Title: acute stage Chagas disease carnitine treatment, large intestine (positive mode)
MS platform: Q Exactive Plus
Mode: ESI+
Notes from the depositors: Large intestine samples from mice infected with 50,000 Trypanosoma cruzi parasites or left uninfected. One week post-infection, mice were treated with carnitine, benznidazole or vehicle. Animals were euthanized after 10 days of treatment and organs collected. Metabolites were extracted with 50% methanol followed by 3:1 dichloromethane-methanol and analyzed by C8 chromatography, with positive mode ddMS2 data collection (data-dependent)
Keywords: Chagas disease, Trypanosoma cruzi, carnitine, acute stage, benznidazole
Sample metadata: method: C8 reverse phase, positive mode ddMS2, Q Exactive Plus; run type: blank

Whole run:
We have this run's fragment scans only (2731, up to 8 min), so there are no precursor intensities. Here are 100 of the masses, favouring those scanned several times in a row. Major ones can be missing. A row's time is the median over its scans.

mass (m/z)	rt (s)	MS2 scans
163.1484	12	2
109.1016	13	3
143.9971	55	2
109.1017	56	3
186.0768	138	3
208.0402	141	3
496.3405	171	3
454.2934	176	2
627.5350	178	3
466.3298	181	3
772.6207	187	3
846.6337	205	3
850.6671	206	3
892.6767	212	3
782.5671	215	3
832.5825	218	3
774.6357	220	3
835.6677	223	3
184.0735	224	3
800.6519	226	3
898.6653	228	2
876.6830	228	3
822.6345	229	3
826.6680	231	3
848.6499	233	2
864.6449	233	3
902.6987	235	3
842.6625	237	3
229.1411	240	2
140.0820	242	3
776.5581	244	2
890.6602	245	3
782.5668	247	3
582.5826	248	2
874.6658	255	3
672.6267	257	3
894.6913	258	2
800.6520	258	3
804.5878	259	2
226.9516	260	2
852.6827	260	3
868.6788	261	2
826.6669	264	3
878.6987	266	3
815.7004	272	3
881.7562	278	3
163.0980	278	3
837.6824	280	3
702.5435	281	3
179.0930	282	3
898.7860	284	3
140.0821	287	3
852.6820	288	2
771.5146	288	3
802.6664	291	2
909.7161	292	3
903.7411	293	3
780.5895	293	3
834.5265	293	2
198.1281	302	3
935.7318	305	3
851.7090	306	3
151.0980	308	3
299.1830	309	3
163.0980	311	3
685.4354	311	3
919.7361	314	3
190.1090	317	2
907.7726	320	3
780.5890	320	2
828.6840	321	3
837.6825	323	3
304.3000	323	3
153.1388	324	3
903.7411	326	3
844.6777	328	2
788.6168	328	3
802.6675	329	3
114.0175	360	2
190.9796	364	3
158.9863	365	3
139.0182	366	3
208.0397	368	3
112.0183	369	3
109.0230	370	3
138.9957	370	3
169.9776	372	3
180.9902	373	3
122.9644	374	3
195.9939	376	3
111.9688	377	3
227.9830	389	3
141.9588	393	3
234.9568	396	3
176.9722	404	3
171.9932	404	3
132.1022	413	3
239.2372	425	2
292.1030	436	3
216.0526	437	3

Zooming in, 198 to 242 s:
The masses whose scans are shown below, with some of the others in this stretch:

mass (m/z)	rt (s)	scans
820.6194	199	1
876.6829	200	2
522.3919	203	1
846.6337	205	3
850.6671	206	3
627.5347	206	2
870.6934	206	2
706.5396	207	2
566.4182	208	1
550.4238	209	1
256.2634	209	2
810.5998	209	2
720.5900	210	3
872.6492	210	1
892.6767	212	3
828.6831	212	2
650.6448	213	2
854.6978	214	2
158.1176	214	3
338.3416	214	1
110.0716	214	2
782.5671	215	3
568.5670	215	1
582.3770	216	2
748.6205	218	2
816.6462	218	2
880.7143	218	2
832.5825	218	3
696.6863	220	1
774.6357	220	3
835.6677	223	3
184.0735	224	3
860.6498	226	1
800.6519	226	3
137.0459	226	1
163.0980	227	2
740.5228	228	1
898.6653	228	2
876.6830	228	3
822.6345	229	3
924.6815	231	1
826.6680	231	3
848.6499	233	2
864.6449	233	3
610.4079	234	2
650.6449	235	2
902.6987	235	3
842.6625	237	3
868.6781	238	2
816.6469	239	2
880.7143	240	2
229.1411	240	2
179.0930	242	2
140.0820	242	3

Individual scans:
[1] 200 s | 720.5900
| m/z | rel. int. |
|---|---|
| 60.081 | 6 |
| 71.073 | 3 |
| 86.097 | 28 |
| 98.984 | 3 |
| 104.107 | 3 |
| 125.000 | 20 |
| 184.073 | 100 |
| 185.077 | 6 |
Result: Lipid: PC O-32:0 (C40H82NO7P, [M+H]+).
Fragment ions:
60.081 C3H10N+
86.097 C5H12N+
125.000 C2H6O4P+
184.073 C5H15NO4P+

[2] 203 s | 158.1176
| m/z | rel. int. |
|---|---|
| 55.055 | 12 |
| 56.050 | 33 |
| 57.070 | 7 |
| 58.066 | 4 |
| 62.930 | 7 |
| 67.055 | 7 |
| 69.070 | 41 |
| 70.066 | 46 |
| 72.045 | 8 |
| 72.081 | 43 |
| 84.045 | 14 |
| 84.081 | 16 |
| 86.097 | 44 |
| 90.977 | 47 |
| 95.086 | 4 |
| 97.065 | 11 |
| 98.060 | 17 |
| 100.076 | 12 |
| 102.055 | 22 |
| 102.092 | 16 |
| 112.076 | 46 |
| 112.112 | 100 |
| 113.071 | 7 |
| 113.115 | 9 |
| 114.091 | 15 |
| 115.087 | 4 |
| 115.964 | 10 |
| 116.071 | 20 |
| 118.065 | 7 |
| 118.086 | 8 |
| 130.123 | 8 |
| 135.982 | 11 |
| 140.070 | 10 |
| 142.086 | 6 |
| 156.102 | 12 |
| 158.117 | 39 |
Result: Likely formula C8H15NO2 ([M+H]+, ion C8H16NO2+). Confidence 0.93.
Fragment ions:
55.055 C4H7+ loss of C4H9NO2
56.050 C3H6N+ loss of C5H10O2
57.070 C4H9+ loss of C4H7NO2
58.066 C3H8N+ loss of C5H8O2
67.055 C5H7+ loss of C3H9NO2
69.070 C5H9+ loss of C3H7NO2
70.066 C4H8N+ loss of C4H8O2
72.045 C3H6NO+ loss of C5H10O
72.081 C4H10N+ loss of C4H6O2
84.045 C4H6NO+ loss of C4H10O
84.081 C5H10N+ loss of C3H6O2
86.097 C5H12N+ loss of C3H4O2
95.086 C7H11+ loss of CH5NO2
97.065 C6H9O+ loss of C2H7NO
98.060 C5H8NO+ loss of C3H8O
100.076 C5H10NO+ loss of C3H6O
102.055 C4H8NO2+ loss of C4H8
102.092 C5H12NO+ loss of C3H4O
112.076 C6H10NO+ loss of C2H6O
112.112 C7H14N+ loss of CH2O2
114.091 C6H12NO+ loss of C2H4O
116.071 C5H10NO2+ loss of C3H6
118.086 C5H12NO2+ loss of C3H4
130.123 C7H16NO+ loss of CO
142.086 C7H12NO2+ loss of CH4
158.117 C8H16NO2+ (precursor)

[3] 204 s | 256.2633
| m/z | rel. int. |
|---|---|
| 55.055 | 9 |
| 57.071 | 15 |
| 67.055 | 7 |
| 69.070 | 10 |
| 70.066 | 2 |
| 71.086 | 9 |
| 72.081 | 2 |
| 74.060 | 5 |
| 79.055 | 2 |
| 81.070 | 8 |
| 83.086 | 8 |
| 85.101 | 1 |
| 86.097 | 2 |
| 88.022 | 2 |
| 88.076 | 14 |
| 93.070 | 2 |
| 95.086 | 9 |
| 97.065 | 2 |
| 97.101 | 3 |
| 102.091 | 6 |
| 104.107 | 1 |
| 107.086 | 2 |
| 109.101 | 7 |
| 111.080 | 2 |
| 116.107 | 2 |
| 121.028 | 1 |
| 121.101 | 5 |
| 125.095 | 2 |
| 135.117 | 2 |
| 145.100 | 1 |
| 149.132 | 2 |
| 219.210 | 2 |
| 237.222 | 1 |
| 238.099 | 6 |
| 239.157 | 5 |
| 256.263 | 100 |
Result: Tentative: Palmitamide (C16H33NO, [M+H]+), CCCCCCCCCCCCCCCC(N)=O, or a close isomer. Shorthand FA 16:0 amide. Chain isomers are possible.
Fragment ions:
55.055 C4H7+
57.071 C4H9+ loss of C12H25NO
69.070 C5H9+ loss of C11H25NO
71.086 C5H11+ loss of C11H23NO
72.081 C4H10N+ loss of C12H24O
74.060 C3H8NO+ loss of C13H26
81.070 C6H9+
83.086 C6H11+ loss of C10H23NO
85.101 C6H13+ loss of C10H21NO
88.076 C4H10NO+ loss of C12H24
93.070 C7H9+
95.086 C7H11+
97.101 C7H13+ loss of C9H21NO
102.091 C5H12NO+ loss of C11H22
107.086 C8H11+
109.101 C8H13+
116.107 C6H14NO+ loss of C10H20
256.263 C16H34NO+ (precursor)

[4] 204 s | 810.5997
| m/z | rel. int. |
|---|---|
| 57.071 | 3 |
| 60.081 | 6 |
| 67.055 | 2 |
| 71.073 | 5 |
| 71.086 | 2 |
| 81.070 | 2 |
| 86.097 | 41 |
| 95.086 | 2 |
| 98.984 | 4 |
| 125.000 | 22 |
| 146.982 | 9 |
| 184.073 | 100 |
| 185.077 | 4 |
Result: Likely formula C46H84NO8P ([M+H]+, ion C46H85NO8P+). Confidence 0.94. Class: Glycerophospholipids.
Fragment ions:
60.081 C3H10N+
86.097 C5H12N+
125.000 C2H6O4P+
184.073 C5H15NO4P+

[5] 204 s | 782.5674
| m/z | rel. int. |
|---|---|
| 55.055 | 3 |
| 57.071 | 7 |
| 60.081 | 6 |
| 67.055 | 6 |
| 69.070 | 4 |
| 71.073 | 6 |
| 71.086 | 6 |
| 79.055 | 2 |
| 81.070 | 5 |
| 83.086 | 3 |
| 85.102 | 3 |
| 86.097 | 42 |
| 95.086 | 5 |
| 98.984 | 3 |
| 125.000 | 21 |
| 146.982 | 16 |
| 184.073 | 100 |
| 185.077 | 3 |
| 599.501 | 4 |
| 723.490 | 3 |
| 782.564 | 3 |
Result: The ion is C42H82NNaO8P+. Confidence 0.95. Class: Glycerophospholipids.
Fragment ions:
57.071 C4H9+
60.081 C3H10N+
67.055 C5H7+
71.086 C5H11+
81.070 C6H9+
86.097 C5H12N+
95.086 C7H11+
146.982 C2H5NaO4P+
782.564 C42H82NNaO8P+ (precursor)

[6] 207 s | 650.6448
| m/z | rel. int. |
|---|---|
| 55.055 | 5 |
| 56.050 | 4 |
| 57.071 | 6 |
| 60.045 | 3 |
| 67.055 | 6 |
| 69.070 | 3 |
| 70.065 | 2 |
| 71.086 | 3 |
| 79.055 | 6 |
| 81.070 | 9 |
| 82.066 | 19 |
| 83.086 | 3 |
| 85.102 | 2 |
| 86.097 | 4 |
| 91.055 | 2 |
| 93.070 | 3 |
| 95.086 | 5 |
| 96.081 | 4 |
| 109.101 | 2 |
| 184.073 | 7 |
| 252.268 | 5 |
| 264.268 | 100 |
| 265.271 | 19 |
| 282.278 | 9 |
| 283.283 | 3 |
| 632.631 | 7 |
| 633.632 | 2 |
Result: The fragments point to ceramide: Cer 18:1;O2/24:0, C42H83NO3, [M+H]+.
Fragment ions:
55.055 C4H7+
56.050 C3H6N+
57.071 C4H9+
67.055 C5H7+
79.055 C6H7+
81.070 C6H9+
82.066 C5H8N+
95.086 C7H11+
96.081 C6H10N+
252.268 C17H34N+

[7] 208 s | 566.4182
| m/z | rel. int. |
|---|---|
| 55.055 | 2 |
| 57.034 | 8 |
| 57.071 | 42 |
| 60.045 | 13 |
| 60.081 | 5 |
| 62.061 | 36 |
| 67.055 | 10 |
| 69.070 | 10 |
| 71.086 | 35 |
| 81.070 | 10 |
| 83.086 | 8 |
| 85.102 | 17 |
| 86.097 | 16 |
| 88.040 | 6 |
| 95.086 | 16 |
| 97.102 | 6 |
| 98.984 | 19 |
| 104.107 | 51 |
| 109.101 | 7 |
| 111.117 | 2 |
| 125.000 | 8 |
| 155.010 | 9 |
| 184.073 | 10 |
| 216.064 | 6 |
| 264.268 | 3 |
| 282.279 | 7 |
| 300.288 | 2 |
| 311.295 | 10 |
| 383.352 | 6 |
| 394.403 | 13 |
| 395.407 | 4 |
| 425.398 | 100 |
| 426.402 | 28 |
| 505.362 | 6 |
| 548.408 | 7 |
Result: The ion is C29H61NO7P+. Confidence 0.99. Class: Glycerophospholipids.
Fragment ions:
57.034 C3H5O+
57.071 C4H9+
60.045 C2H6NO+
60.081 C3H10N+
62.061 C2H8NO+
67.055 C5H7+
69.070 C5H9+
71.086 C5H11+
81.070 C6H9+
83.086 C6H11+
85.102 C6H13+
86.097 C5H12N+
88.040 C3H6NO2+
95.086 C7H11+
97.102 C7H13+
98.984 H4O4P+
104.107 C5H14NO+
109.101 C8H13+
125.000 C2H6O4P+
155.010 C3H8O5P+
184.073 C5H15NO4P+
216.064 C5H15NO6P+
311.295 C20H39O2+
383.352 C24H47O3+ loss of C5H14NO4P
548.408 C29H59NO6P+ loss of H2O

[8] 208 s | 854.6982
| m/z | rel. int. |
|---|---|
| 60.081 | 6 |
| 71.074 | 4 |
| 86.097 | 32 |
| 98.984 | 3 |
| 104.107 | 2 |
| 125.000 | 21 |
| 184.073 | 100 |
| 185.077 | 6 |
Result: Level 3: PC O-42:3 | C50H96NO7P | [M+H]+.
Fragment ions:
60.081 C3H10N+
86.097 C5H12N+
125.000 C2H6O4P+
184.073 C5H15NO4P+

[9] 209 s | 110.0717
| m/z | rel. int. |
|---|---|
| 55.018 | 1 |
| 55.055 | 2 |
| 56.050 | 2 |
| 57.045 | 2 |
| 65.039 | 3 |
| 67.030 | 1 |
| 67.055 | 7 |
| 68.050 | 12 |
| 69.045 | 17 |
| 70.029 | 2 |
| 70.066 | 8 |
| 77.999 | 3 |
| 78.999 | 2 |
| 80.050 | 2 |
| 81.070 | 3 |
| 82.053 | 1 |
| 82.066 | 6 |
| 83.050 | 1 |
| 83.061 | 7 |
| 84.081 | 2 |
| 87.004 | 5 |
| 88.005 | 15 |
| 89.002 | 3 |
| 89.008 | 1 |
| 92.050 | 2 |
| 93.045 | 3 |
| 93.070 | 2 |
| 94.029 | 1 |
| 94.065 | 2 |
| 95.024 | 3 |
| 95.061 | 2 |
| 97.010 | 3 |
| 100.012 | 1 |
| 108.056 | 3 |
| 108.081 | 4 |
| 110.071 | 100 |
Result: The ion is C5H8N3+.

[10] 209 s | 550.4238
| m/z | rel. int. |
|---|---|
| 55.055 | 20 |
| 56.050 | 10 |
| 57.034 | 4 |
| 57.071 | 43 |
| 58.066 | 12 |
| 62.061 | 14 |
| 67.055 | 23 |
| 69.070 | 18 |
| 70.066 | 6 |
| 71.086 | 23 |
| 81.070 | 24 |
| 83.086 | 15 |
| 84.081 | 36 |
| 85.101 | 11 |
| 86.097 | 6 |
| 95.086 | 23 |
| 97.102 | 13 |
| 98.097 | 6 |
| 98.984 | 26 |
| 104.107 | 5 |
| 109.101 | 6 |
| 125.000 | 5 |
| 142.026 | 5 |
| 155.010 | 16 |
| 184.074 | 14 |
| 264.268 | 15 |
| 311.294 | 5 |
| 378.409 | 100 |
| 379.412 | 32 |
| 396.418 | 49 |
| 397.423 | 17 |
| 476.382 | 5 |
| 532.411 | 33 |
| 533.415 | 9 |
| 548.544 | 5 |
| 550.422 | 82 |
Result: Best ion formula, uncertain: C29H61NO6P+. Confidence 0.88. Class: Glycerophospholipids. This scan alone may not settle the call.
Fragment ions:
55.055 C4H7+
56.050 C3H6N+
57.034 C3H5O+
57.071 C4H9+
58.066 C3H8N+
62.061 C2H8NO+
67.055 C5H7+
69.070 C5H9+
70.066 C4H8N+
71.086 C5H11+
81.070 C6H9+
83.086 C6H11+
84.081 C5H10N+
85.101 C6H13+
86.097 C5H12N+
95.086 C7H11+
97.102 C7H13+
98.097 C6H12N+
98.984 H4O4P+
104.107 C5H14NO+
109.101 C8H13+
125.000 C2H6O4P+
142.026 C2H9NO4P+
155.010 C3H8O5P+
184.074 C5H15NO4P+
311.294 C20H39O2+
550.422 C29H61NO6P+ (precursor)

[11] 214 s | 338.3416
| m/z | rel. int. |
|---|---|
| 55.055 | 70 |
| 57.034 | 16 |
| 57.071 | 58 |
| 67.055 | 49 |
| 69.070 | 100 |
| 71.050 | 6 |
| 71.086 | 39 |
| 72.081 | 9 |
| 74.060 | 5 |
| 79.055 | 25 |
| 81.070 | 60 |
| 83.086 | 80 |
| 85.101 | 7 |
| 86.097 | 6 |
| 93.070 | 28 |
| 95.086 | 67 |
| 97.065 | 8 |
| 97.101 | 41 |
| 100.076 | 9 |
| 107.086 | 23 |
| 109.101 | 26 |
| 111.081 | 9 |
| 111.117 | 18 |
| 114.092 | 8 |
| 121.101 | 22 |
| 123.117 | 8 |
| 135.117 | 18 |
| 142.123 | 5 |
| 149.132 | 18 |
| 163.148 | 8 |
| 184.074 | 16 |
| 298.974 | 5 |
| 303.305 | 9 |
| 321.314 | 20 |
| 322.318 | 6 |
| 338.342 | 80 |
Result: The ion is C22H44NO+. Confidence 1.00.
Fragment ions:
55.055 C4H7+
57.034 C3H5O+
57.071 C4H9+
67.055 C5H7+
69.070 C5H9+
71.050 C4H7O+
71.086 C5H11+
72.081 C4H10N+
74.060 C3H8NO+
79.055 C6H7+
81.070 C6H9+
83.086 C6H11+
85.101 C6H13+
86.097 C5H12N+
93.070 C7H9+
95.086 C7H11+
97.065 C6H9O+
97.101 C7H13+
100.076 C5H10NO+
107.086 C8H11+
109.101 C8H13+
111.081 C7H11O+
111.117 C8H15+
114.092 C6H12NO+
123.117 C9H15+
135.117 C10H15+
142.123 C8H16NO+ loss of C14H28
149.132 C11H17+
163.148 C12H19+
303.305 C22H39+ loss of H2O + NH3
338.342 C22H44NO+ (precursor)

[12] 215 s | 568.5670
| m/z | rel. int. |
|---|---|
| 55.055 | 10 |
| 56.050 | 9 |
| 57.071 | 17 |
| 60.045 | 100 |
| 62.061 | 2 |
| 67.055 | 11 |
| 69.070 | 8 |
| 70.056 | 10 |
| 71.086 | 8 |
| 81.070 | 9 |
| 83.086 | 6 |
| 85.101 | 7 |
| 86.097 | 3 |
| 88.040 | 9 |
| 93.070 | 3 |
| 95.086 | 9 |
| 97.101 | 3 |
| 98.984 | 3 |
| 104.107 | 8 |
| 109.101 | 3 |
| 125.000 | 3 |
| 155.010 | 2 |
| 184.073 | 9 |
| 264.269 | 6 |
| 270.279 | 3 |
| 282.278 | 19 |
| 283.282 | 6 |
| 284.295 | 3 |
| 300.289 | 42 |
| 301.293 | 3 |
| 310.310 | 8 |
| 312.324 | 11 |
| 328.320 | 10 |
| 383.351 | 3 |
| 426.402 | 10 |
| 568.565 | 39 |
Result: The ion is C36H74NO3+. Confidence 0.95.
Possible structures for C36H75NO4 [M+H-H2O]+ (probability):
CCCCCCCCCCCCCCCCCC(O)NC(CO)C(O)C(O)CCCCCCCCCCCCCC (in silico): 0.17
something else: 0.83
Fragment ions:
55.055 C4H7+
56.050 C3H6N+
57.071 C4H9+
60.045 C2H6NO+
67.055 C5H7+
69.070 C5H9+
71.086 C5H11+
81.070 C6H9+
83.086 C6H11+
85.101 C6H13+
88.040 C3H6NO2+
95.086 C7H11+
104.107 C5H14NO+
264.269 C18H34N+
568.565 C36H74NO3+ (precursor)

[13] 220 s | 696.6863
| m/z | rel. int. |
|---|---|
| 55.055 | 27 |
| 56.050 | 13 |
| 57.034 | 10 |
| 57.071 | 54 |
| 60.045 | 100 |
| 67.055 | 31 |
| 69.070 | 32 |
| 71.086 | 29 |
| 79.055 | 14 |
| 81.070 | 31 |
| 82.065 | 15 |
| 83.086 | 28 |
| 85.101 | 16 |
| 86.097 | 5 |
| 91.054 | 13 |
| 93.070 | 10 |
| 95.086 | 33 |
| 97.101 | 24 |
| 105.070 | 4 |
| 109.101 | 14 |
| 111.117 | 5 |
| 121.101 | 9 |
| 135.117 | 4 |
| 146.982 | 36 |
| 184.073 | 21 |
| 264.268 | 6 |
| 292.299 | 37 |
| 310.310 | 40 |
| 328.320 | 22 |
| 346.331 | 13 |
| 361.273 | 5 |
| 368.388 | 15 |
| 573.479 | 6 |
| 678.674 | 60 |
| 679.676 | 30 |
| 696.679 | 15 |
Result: Likely formula C44H89NO4 ([M+H]+, ion C44H90NO4+). Confidence 0.92. Class: Sphingolipids.
Fragment ions:
55.055 C4H7+
56.050 C3H6N+
57.034 C3H5O+
57.071 C4H9+
60.045 C2H6NO+
67.055 C5H7+
69.070 C5H9+
71.086 C5H11+
79.055 C6H7+
81.070 C6H9+
82.065 C5H8N+
83.086 C6H11+
85.101 C6H13+
86.097 C5H12N+
91.054 C7H7+
93.070 C7H9+
95.086 C7H11+
97.101 C7H13+
105.070 C8H9+
109.101 C8H13+
111.117 C8H15+
135.117 C10H15+

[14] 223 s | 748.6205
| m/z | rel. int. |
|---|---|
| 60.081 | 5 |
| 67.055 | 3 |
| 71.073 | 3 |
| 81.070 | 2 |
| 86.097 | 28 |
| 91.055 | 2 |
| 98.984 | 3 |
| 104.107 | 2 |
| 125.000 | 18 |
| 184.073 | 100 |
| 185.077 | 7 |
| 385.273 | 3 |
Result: ether phosphatidylcholine; PC O-34:0; C42H86NO7P; [M+H]+. Sum composition; the individual chains are not resolved.
Fragment ions:
60.081 C3H10N+
86.097 C5H12N+
125.000 C2H6O4P+
184.073 C5H15NO4P+

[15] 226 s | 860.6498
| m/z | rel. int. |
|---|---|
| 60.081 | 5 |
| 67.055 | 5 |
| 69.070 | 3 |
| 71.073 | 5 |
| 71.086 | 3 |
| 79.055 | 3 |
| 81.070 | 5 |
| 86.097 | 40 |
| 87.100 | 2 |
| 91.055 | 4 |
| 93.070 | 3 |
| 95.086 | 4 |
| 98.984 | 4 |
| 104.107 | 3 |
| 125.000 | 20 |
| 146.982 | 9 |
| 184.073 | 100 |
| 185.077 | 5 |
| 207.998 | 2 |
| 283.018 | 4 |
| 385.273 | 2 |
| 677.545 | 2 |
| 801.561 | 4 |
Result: Best ion formula, uncertain: C51H91NO7P+.
Fragment ions:
60.081 C3H10N+
67.055 C5H7+
81.070 C6H9+
86.097 C5H12N+
125.000 C2H6O4P+
184.073 C5H15NO4P+

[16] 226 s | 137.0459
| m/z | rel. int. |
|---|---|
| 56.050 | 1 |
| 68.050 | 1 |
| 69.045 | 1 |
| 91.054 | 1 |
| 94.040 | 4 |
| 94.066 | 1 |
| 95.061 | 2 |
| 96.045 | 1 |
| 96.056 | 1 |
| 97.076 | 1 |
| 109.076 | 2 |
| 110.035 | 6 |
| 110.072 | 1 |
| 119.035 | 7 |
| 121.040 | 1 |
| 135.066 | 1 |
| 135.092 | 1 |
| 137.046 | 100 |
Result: Likely formula C5H4N4O ([M+H]+, ion C5H5N4O+). Confidence 0.93.
Possible structures for C5H4N4O [M+H]+ (probability):
Hypoxanthine, Oc1ncnc2nc[nH]c12: 0.23
Allopurinol, Oc1ncnc2n[nH]cc12: 0.07
2-Hydroxypurine, O=c1ncc2[nH]cnc2[nH]1: 0.03
something else: 0.67
Fragment ions:
69.045 C3H5N2+ loss of C2N2O
94.040 C4H4N3+ loss of HNCO
110.035 C4H4N3O+ loss of HCN
119.035 C5H3N4+ loss of H2O
137.046 C5H5N4O+ (precursor)

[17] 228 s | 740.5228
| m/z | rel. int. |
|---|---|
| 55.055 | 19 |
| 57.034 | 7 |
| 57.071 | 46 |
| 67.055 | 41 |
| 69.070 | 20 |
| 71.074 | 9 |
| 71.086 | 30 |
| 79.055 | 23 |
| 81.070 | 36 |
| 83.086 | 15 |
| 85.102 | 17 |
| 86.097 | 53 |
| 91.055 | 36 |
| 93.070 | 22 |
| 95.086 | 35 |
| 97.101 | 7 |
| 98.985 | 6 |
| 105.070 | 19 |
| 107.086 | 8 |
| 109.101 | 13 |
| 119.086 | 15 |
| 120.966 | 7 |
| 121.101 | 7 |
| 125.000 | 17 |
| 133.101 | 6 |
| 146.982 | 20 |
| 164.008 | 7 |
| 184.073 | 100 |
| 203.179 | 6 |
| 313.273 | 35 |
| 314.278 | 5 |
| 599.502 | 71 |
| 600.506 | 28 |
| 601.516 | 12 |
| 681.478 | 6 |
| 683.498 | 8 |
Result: The ion is C41H75NO8P+. Confidence 0.99. Class: Glycerophospholipids.
Fragment ions:
55.055 C4H7+
57.034 C3H5O+
57.071 C4H9+
67.055 C5H7+
69.070 C5H9+
71.086 C5H11+
79.055 C6H7+
81.070 C6H9+
83.086 C6H11+
85.102 C6H13+
86.097 C5H12N+
91.055 C7H7+
93.070 C7H9+
95.086 C7H11+
97.101 C7H13+
98.985 H4O4P+
105.070 C8H9+
107.086 C8H11+
109.101 C8H13+
119.086 C9H11+
125.000 C2H6O4P+
133.101 C10H13+
184.073 C5H15NO4P+
203.179 C15H23+

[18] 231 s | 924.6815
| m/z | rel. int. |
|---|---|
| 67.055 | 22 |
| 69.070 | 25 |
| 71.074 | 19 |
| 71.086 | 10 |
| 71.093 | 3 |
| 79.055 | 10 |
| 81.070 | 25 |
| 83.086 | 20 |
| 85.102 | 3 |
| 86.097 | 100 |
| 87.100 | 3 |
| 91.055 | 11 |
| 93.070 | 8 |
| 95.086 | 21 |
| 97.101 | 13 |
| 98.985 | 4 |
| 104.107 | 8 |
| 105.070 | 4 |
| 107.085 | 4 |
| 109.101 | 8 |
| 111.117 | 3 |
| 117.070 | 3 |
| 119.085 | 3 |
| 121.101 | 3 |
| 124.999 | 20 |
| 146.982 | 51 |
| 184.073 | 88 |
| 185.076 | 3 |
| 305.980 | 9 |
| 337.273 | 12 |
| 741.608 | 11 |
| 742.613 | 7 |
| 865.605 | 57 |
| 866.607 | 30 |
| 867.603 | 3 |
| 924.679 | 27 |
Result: Likely the lipid PC O-46:7 (C54H96NO7P, [M+Na]+). This ion alone may not settle the call. Confidence 0.79.
Fragment ions:
67.055 C5H7+
69.070 C5H9+
71.086 C5H11+
79.055 C6H7+
81.070 C6H9+
83.086 C6H11+
86.097 C5H12N+
91.055 C7H7+
93.070 C7H9+
95.086 C7H11+
97.101 C7H13+
104.107 C5H14NO+
105.070 C8H9+
109.101 C8H13+
146.982 C2H5NaO4P+
337.273 C19H38NaO3+
866.607 C50H86NNaO7P+ loss of C4H10
924.679 C54H96NNaO7P+ (precursor)

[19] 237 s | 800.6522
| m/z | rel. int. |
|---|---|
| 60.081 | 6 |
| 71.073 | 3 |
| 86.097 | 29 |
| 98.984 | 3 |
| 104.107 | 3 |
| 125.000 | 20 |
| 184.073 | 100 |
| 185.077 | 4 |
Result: Lipid: PC O-38:2 (C46H90NO7P, [M+H]+).
Fragment ions:
60.081 C3H10N+
86.097 C5H12N+
125.000 C2H6O4P+
184.073 C5H15NO4P+

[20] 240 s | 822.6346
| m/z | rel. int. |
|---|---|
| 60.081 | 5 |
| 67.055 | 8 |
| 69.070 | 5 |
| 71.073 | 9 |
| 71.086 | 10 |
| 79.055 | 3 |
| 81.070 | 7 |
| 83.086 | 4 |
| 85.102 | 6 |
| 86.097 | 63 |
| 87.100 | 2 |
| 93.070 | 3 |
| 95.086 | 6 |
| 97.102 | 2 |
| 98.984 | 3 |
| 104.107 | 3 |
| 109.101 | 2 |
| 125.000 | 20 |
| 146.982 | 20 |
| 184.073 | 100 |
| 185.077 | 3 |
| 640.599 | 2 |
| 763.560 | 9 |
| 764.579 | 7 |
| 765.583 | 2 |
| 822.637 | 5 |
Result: Comes out with scan 19, and together they fit one molecule, C46H90NO7P, as [M+H]+ there and [M+Na]+ here. That would make the ion C46H90NNaO7P+.
Fragment ions:
60.081 C3H10N+
67.055 C5H7+
69.070 C5H9+
71.086 C5H11+
81.070 C6H9+
85.102 C6H13+
86.097 C5H12N+
95.086 C7H11+
146.982 C2H5NaO4P+
822.637 C46H90NNaO7P+ (precursor)

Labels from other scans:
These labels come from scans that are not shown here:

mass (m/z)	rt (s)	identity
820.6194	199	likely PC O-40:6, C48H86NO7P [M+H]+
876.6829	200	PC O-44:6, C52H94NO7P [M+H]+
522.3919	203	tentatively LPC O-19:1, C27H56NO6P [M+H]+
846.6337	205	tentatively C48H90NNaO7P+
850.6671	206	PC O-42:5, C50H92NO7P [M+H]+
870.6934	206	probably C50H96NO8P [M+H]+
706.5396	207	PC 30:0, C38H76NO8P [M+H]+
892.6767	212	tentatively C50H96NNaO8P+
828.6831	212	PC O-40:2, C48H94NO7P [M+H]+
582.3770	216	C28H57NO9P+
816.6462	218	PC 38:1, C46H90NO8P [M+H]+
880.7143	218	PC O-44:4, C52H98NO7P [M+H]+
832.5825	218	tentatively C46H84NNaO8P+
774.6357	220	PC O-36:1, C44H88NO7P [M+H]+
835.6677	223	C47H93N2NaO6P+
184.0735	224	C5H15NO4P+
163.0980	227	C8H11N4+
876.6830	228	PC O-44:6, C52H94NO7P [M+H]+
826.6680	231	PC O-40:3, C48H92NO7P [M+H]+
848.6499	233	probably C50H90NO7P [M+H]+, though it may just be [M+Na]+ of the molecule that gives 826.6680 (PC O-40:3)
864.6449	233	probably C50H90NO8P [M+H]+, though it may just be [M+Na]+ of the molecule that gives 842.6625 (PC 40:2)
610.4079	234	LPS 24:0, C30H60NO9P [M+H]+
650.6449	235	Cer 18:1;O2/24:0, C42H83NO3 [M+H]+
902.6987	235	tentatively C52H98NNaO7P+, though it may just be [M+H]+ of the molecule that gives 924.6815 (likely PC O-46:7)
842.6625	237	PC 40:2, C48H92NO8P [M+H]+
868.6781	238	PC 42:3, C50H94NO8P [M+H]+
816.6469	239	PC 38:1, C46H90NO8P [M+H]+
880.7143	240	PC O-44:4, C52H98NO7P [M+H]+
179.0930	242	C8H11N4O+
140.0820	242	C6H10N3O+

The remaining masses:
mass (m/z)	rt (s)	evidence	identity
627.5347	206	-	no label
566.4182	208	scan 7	C29H61NO7P+
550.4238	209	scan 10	tentatively C29H61NO6P+
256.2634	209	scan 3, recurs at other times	tentatively Palmitamide or an isomer, C16H33NO [M+H]+, usually a lab contaminant (perhaps background, or a peak's tail)
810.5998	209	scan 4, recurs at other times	probably C46H84NO8P [M+H]+ (perhaps background, or a peak's tail)
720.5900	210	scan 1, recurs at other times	PC O-32:0, C40H82NO7P [M+H]+ (perhaps background, or a peak's tail)
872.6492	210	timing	probably [M+2Na-H]+ of the molecule that gives 828.6831 (PC O-40:2)
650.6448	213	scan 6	Cer 18:1;O2/24:0, C42H83NO3 [M+H]+
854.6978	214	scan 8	PC O-42:3, C50H96NO7P [M+H]+
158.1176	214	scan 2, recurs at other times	probably C8H15NO2 [M+H]+ (perhaps background, or a peak's tail)
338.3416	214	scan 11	C22H44NO+
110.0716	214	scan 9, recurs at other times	probably C5H8N3+ (perhaps background, or a peak's tail)
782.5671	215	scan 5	C42H82NNaO8P+
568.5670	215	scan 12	C36H74NO3+
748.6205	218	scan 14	PC O-34:0, C42H86NO7P [M+H]+
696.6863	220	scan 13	probably C44H89NO4 [M+H]+
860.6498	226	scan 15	tentatively C51H91NO7P+
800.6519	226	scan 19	PC O-38:2, C46H90NO7P [M+H]+
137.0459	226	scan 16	probably C5H4N4O [M+H]+
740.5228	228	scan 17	C41H75NO8P+
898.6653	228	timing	probably [M+Na]+ of the molecule that gives 876.6830 (PC O-44:6)
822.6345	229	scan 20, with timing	probably [M+Na]+ of the molecule that gives 800.6519 (PC O-38:2)
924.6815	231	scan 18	likely PC O-46:7, C54H96NO7P [M+Na]+
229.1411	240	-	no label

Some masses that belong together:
- At 212 s, 2 masses probably come from one molecule, PC O-40:2 (C48H94NO7P): 828.6831 [M+H]+ and 872.6492 [M+2Na-H]+.
- At 226 s, 2 masses probably come from one molecule, PC O-38:2 (C46H90NO7P): 800.6519 [M+H]+ and 822.6345 [M+Na]+.
- At 228 s, 2 masses probably come from one molecule, PC O-44:6 (C52H94NO7P): 876.6830 [M+H]+ and 898.6653 [M+Na]+.